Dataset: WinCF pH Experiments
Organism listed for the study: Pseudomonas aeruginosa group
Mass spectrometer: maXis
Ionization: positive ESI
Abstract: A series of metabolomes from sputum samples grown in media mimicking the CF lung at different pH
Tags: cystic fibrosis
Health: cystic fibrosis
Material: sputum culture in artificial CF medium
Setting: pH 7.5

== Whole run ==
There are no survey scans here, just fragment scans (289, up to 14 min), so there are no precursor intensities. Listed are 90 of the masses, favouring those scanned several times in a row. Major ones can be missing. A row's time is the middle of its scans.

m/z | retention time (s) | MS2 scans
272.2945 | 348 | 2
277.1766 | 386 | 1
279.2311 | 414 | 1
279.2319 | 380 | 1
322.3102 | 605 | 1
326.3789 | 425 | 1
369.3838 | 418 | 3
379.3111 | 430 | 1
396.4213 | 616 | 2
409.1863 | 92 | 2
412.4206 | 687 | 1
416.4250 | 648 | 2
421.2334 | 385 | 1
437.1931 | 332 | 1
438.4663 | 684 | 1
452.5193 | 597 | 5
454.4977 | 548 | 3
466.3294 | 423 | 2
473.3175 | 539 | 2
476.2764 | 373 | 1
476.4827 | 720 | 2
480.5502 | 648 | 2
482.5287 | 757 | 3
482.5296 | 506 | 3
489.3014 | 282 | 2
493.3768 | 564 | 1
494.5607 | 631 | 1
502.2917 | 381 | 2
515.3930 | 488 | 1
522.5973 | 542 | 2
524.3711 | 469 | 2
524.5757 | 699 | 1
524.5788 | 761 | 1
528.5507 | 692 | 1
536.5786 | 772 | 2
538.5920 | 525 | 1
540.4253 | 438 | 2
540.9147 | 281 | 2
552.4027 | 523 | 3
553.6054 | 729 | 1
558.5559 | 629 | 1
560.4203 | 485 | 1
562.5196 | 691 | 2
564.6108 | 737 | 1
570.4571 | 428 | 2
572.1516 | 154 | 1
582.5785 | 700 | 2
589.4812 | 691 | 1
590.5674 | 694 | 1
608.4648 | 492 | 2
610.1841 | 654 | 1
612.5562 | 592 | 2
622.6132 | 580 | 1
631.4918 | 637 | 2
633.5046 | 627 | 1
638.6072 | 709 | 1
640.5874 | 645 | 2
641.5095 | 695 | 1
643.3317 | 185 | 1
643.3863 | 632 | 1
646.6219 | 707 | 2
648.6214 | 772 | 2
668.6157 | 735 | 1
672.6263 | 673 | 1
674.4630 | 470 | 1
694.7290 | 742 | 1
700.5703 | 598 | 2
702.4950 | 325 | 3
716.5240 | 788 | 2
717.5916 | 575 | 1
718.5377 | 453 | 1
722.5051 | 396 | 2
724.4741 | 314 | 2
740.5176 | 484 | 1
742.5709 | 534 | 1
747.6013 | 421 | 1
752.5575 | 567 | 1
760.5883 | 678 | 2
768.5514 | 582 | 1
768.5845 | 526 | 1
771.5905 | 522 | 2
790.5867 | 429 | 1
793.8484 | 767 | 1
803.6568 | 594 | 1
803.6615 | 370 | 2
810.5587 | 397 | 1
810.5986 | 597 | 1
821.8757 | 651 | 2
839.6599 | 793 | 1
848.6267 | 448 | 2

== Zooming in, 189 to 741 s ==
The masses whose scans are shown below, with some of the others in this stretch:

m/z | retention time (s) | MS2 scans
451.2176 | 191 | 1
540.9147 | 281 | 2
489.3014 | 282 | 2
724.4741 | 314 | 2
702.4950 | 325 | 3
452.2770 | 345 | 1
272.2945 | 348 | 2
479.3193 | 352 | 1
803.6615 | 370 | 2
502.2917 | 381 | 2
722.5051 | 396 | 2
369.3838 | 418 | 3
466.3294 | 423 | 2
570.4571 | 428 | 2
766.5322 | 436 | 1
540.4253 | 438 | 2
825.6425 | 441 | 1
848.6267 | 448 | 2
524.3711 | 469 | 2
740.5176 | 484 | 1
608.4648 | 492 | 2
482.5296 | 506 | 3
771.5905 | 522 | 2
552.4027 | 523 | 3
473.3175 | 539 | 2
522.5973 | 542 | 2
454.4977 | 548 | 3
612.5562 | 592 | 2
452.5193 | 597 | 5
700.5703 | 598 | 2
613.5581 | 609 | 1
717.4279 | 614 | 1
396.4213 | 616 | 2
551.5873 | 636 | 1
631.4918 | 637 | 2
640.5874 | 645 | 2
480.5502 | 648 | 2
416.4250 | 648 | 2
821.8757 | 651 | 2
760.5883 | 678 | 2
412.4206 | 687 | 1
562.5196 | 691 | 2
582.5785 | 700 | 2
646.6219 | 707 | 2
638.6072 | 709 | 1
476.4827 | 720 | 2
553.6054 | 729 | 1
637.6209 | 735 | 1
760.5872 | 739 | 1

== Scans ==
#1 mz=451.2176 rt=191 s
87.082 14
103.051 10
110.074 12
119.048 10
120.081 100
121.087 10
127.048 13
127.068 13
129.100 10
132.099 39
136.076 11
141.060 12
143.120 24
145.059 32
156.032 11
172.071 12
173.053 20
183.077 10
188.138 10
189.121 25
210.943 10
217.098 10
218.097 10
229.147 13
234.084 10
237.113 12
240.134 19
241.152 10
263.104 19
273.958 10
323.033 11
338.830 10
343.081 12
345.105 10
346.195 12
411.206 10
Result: Fragments with one fitting formula: 136.076 C8H10NO+, 120.081 C8H10N+. Possible markers: 120.081 (phenylalanine immonium).

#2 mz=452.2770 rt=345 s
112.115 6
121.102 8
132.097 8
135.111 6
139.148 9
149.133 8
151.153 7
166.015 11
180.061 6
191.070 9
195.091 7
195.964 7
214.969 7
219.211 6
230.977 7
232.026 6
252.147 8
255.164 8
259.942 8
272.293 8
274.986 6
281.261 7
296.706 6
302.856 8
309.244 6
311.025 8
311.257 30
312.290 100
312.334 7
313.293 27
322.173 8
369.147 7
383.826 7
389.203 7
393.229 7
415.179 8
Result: Tentatively the lipid LPE 16:1 (C21H42NO7P, [M+H]+).
Peak assignments: 312.290 = C19H38NO2+; 311.257 = C19H35O3+; 309.244 = C19H33O3+; 272.293 = C17H38NO+; 219.211 = C16H27+; 191.070 = C11H11O3+; 139.148 = C10H19+; 121.102 = C9H13+

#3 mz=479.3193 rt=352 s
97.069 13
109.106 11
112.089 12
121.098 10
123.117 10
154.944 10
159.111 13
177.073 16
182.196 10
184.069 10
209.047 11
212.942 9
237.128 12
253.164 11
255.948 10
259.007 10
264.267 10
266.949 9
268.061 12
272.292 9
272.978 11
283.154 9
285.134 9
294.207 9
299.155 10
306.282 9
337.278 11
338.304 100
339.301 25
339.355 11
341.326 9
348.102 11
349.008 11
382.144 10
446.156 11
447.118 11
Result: Fragments with one fitting formula: 123.117 C9H15+.

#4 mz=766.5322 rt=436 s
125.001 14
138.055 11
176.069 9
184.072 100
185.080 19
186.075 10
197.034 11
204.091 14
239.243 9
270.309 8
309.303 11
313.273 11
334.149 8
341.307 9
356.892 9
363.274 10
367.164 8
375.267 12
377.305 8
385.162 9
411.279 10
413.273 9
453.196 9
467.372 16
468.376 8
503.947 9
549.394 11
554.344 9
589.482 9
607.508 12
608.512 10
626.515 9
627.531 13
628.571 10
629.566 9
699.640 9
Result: Tentative composition C41H78NNaO8P+. Another ion of the same compound would help confirm this.
Peak assignments: 629.566 = C38H78O4P+; 627.531 = C39H72NaO4+; 626.515 = C40H68NO4+; 549.394 = C29H58O7P+; 377.305 = C24H41O3+; 367.164 = C17H29NaO5P+; 313.273 = C19H37O3+; 197.034 = C7H11NaO3P+; 185.080 = C9H13O4+; 176.069 = C10H10NO2+; 138.055 = C7H8NO2+

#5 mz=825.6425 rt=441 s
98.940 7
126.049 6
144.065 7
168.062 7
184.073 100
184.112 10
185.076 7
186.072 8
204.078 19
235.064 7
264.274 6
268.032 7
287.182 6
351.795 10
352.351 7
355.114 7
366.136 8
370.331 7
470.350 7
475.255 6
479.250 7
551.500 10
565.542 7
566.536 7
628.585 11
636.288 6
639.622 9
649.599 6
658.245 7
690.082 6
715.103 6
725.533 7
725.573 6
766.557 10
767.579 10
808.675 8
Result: Tentative composition C47H90N2O7P+.
Peak assignments: 725.573 = C45H78N2O3P+; 551.500 = C35H67O4+; 475.255 = C22H40N2O7P+; 370.331 = C22H44NO3+; 204.078 = C8H15NO3P+; 184.112 = C13H14N+; 184.073 = C5H15NO4P+; 144.065 = C6H10NO3+

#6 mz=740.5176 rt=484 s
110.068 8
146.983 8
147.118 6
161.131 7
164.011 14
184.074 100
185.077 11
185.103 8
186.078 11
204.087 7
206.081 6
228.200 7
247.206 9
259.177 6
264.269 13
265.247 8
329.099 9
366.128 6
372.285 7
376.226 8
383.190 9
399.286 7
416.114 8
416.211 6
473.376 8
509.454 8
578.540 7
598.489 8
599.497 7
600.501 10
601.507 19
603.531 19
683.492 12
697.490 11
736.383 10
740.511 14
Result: Tentative composition C41H75NO8P+. A better scan would help confirm this.
Peak assignments: 683.492 = C38H70NO7P+•; 603.531 = C39H71O4+; 600.501 = C38H66NO4+; 509.454 = C32H61O4+; 473.376 = C27H54O4P+; 399.286 = C19H44O6P+; 264.269 = C18H34N+; 247.206 = C17H27O+; 206.081 = C11H12NO3+; 204.087 = C8H14NO5+; 184.074 = C5H15NO4P+; 164.011 = C4H7NO4P+; 146.983 = C4H4O4P+

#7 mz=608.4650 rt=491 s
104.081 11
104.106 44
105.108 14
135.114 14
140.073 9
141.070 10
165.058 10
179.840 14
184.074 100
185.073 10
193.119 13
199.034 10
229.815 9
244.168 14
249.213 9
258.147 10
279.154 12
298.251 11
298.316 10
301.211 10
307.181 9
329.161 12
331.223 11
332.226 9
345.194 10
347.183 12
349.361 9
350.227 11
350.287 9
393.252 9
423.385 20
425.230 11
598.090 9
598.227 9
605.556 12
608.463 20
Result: Level 3: LPC 24:0 | C32H66NO7P | [M+H]+.
Peak assignments: 608.463 = precursor; 298.251 = C21H32N+; 244.168 = C16H22NO+; 184.074 = C5H15NO4P+; 141.070 = C11H9+; 104.106 = C5H14NO+

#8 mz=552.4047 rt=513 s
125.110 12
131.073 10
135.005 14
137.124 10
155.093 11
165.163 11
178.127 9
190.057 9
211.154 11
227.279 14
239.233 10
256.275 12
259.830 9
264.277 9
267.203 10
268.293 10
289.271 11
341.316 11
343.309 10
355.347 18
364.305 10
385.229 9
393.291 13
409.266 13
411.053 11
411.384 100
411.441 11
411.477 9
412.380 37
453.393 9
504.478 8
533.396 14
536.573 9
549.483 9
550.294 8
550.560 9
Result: Lipid: LPE 23:0 (C28H58NO7P, [M+H]+).
Peak assignments: 453.393 = C28H53O4+; 412.380 = C25H50NO3+; 411.384 = C26H51O3+; 165.163 = C12H21+

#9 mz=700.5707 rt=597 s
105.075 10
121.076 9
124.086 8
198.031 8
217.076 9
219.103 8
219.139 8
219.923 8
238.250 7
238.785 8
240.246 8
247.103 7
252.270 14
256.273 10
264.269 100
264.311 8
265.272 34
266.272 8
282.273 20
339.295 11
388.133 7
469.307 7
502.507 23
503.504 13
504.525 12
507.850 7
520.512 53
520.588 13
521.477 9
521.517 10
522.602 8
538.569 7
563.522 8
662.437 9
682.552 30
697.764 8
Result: HexCer 18:1;O2/16:0, C40H77NO8, [M+H]+; hexosylceramide by its class-specific fragments.
Peak assignments: 264.269 = C18H34N+

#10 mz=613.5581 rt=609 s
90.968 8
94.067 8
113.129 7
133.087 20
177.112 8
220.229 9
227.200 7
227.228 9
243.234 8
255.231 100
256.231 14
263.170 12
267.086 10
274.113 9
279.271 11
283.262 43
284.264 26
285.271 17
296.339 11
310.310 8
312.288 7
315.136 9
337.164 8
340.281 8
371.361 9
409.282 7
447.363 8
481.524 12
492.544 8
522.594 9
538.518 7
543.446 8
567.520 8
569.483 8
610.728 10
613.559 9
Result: Ranked ion formulas (unconfirmed): C41H73O3+, score 0.20. Fragments with one fitting formula: 133.087 C6H13O3+. Possible markers: 133.087 (polyethylene glycol unit).

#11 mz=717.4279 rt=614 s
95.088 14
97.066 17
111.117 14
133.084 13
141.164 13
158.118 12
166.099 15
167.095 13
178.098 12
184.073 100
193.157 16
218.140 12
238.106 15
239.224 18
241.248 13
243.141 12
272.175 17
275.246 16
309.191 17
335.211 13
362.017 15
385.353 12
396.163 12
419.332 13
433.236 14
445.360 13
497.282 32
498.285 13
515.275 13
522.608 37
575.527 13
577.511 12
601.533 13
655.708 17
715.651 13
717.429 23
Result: Fragments with one fitting formula: 158.118 C8H16NO2+, 141.164 C10H21+, 111.117 C8H15+, 97.066 C6H9O+.

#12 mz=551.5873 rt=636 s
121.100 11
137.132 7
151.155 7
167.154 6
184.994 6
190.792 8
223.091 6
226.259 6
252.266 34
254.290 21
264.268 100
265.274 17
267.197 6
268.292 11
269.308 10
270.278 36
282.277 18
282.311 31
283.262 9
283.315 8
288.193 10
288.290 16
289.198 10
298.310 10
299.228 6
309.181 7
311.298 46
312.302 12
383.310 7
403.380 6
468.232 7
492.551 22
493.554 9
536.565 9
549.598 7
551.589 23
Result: Fragments with one fitting formula: 167.154 C10H19N2+, 121.100 C9H13+.

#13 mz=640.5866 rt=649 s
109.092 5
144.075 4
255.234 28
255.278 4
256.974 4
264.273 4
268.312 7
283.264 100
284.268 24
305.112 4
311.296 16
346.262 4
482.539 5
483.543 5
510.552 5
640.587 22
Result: Tentative composition C39H78NO5+. A better scan would help confirm this.
Peak assignments: 640.587 = precursor; 311.296 = C20H39O2+; 283.264 = C18H35O2+

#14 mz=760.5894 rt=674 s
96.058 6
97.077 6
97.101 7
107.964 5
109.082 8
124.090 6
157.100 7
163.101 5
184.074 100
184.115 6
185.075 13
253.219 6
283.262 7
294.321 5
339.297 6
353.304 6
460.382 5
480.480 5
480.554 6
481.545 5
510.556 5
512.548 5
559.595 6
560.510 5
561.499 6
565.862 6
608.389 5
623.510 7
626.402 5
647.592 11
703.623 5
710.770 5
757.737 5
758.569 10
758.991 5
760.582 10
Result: phosphatidylcholine; PC 34:1; C42H82NO8P; [M+H]+.
Peak assignments: 760.582 = precursor; 353.304 = C22H41O3+; 283.262 = C18H35O2+; 184.074 = C5H15NO4P+; 157.100 = C12H13+; 97.101 = C7H13+

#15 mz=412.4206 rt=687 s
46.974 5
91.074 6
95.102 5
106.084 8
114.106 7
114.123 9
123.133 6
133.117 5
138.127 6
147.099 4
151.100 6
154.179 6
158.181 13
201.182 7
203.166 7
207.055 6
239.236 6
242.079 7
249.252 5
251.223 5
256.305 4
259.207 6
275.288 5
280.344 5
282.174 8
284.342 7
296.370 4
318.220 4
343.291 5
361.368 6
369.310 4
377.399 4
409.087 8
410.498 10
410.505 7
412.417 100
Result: Fragments with one fitting formula: 138.127 C9H16N+, 91.074 C4H11O2+.

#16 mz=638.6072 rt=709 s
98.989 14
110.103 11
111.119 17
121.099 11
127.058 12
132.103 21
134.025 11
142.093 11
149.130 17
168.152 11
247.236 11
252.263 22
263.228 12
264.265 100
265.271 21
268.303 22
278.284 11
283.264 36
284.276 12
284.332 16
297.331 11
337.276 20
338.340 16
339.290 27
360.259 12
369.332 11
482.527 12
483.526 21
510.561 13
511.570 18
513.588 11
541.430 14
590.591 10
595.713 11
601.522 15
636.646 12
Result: Tentative composition C40H80NO4+. Some main peaks are unassigned, so the spectrum may be mixed.

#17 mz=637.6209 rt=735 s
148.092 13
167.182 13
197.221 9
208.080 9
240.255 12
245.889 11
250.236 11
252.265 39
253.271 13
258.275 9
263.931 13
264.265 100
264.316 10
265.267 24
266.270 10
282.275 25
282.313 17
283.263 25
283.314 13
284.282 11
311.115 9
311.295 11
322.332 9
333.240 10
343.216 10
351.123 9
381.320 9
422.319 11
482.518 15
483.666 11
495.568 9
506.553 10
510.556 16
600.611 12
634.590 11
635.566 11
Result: Tentative composition C40H81N2O3+. Some main peaks are unassigned, so the spectrum may be mixed.

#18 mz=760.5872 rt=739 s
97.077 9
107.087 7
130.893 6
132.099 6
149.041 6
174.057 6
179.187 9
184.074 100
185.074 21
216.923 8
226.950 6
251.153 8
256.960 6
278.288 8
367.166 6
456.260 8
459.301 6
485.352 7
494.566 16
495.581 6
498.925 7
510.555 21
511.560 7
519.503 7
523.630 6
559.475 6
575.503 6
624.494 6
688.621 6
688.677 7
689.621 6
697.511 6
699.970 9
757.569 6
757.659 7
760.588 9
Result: PC 34:1, C42H82NO8P, [M+H]+; phosphatidylcholine by its class-specific fragments. Only the total of carbons and double bonds is known.
Peak assignments: 760.588 = precursor; 575.503 = C37H67O4+; 494.566 = C34H72N+; 184.074 = C5H15NO4P+

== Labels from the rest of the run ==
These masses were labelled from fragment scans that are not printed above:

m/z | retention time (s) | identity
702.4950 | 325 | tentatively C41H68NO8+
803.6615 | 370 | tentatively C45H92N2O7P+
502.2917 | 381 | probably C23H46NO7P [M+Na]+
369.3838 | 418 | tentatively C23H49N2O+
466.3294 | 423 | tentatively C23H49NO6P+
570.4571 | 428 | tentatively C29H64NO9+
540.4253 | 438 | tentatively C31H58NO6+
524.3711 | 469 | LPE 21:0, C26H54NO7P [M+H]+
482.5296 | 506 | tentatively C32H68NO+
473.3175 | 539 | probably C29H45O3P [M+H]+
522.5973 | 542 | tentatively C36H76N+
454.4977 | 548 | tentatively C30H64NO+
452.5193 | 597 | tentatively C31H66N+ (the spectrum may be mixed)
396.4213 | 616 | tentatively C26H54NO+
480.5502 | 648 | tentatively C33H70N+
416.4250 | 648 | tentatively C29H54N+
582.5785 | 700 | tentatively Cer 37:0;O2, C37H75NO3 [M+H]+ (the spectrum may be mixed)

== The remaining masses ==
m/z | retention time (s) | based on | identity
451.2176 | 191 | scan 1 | not assigned
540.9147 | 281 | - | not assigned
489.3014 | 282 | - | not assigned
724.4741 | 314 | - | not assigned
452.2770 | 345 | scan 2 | tentatively LPE 16:1, C21H42NO7P [M+H]+
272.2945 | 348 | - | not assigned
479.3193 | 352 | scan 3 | not assigned
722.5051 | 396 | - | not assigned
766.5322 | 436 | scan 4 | tentatively C41H78NNaO8P+
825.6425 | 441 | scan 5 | tentatively C47H90N2O7P+
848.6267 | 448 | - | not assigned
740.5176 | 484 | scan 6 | tentatively C41H75NO8P+
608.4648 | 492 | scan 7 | LPC 24:0, C32H66NO7P [M+H]+
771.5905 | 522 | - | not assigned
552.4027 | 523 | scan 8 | LPE 23:0, C28H58NO7P [M+H]+
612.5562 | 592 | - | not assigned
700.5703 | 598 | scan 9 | HexCer 18:1;O2/16:0, C40H77NO8 [M+H]+
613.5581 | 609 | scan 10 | not assigned
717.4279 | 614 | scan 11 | not assigned
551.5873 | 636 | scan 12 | not assigned
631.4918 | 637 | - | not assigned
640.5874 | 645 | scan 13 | tentatively C39H78NO5+
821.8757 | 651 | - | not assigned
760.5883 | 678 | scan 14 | PC 34:1, C42H82NO8P [M+H]+
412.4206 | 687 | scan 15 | not assigned
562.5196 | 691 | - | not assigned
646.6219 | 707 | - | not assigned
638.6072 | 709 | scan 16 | tentatively C40H80NO4+ (the spectrum may be mixed)
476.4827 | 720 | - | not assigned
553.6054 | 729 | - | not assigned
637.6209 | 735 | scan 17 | tentatively C40H81N2O3+ (the spectrum may be mixed)
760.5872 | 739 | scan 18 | PC 34:1, C42H82NO8P [M+H]+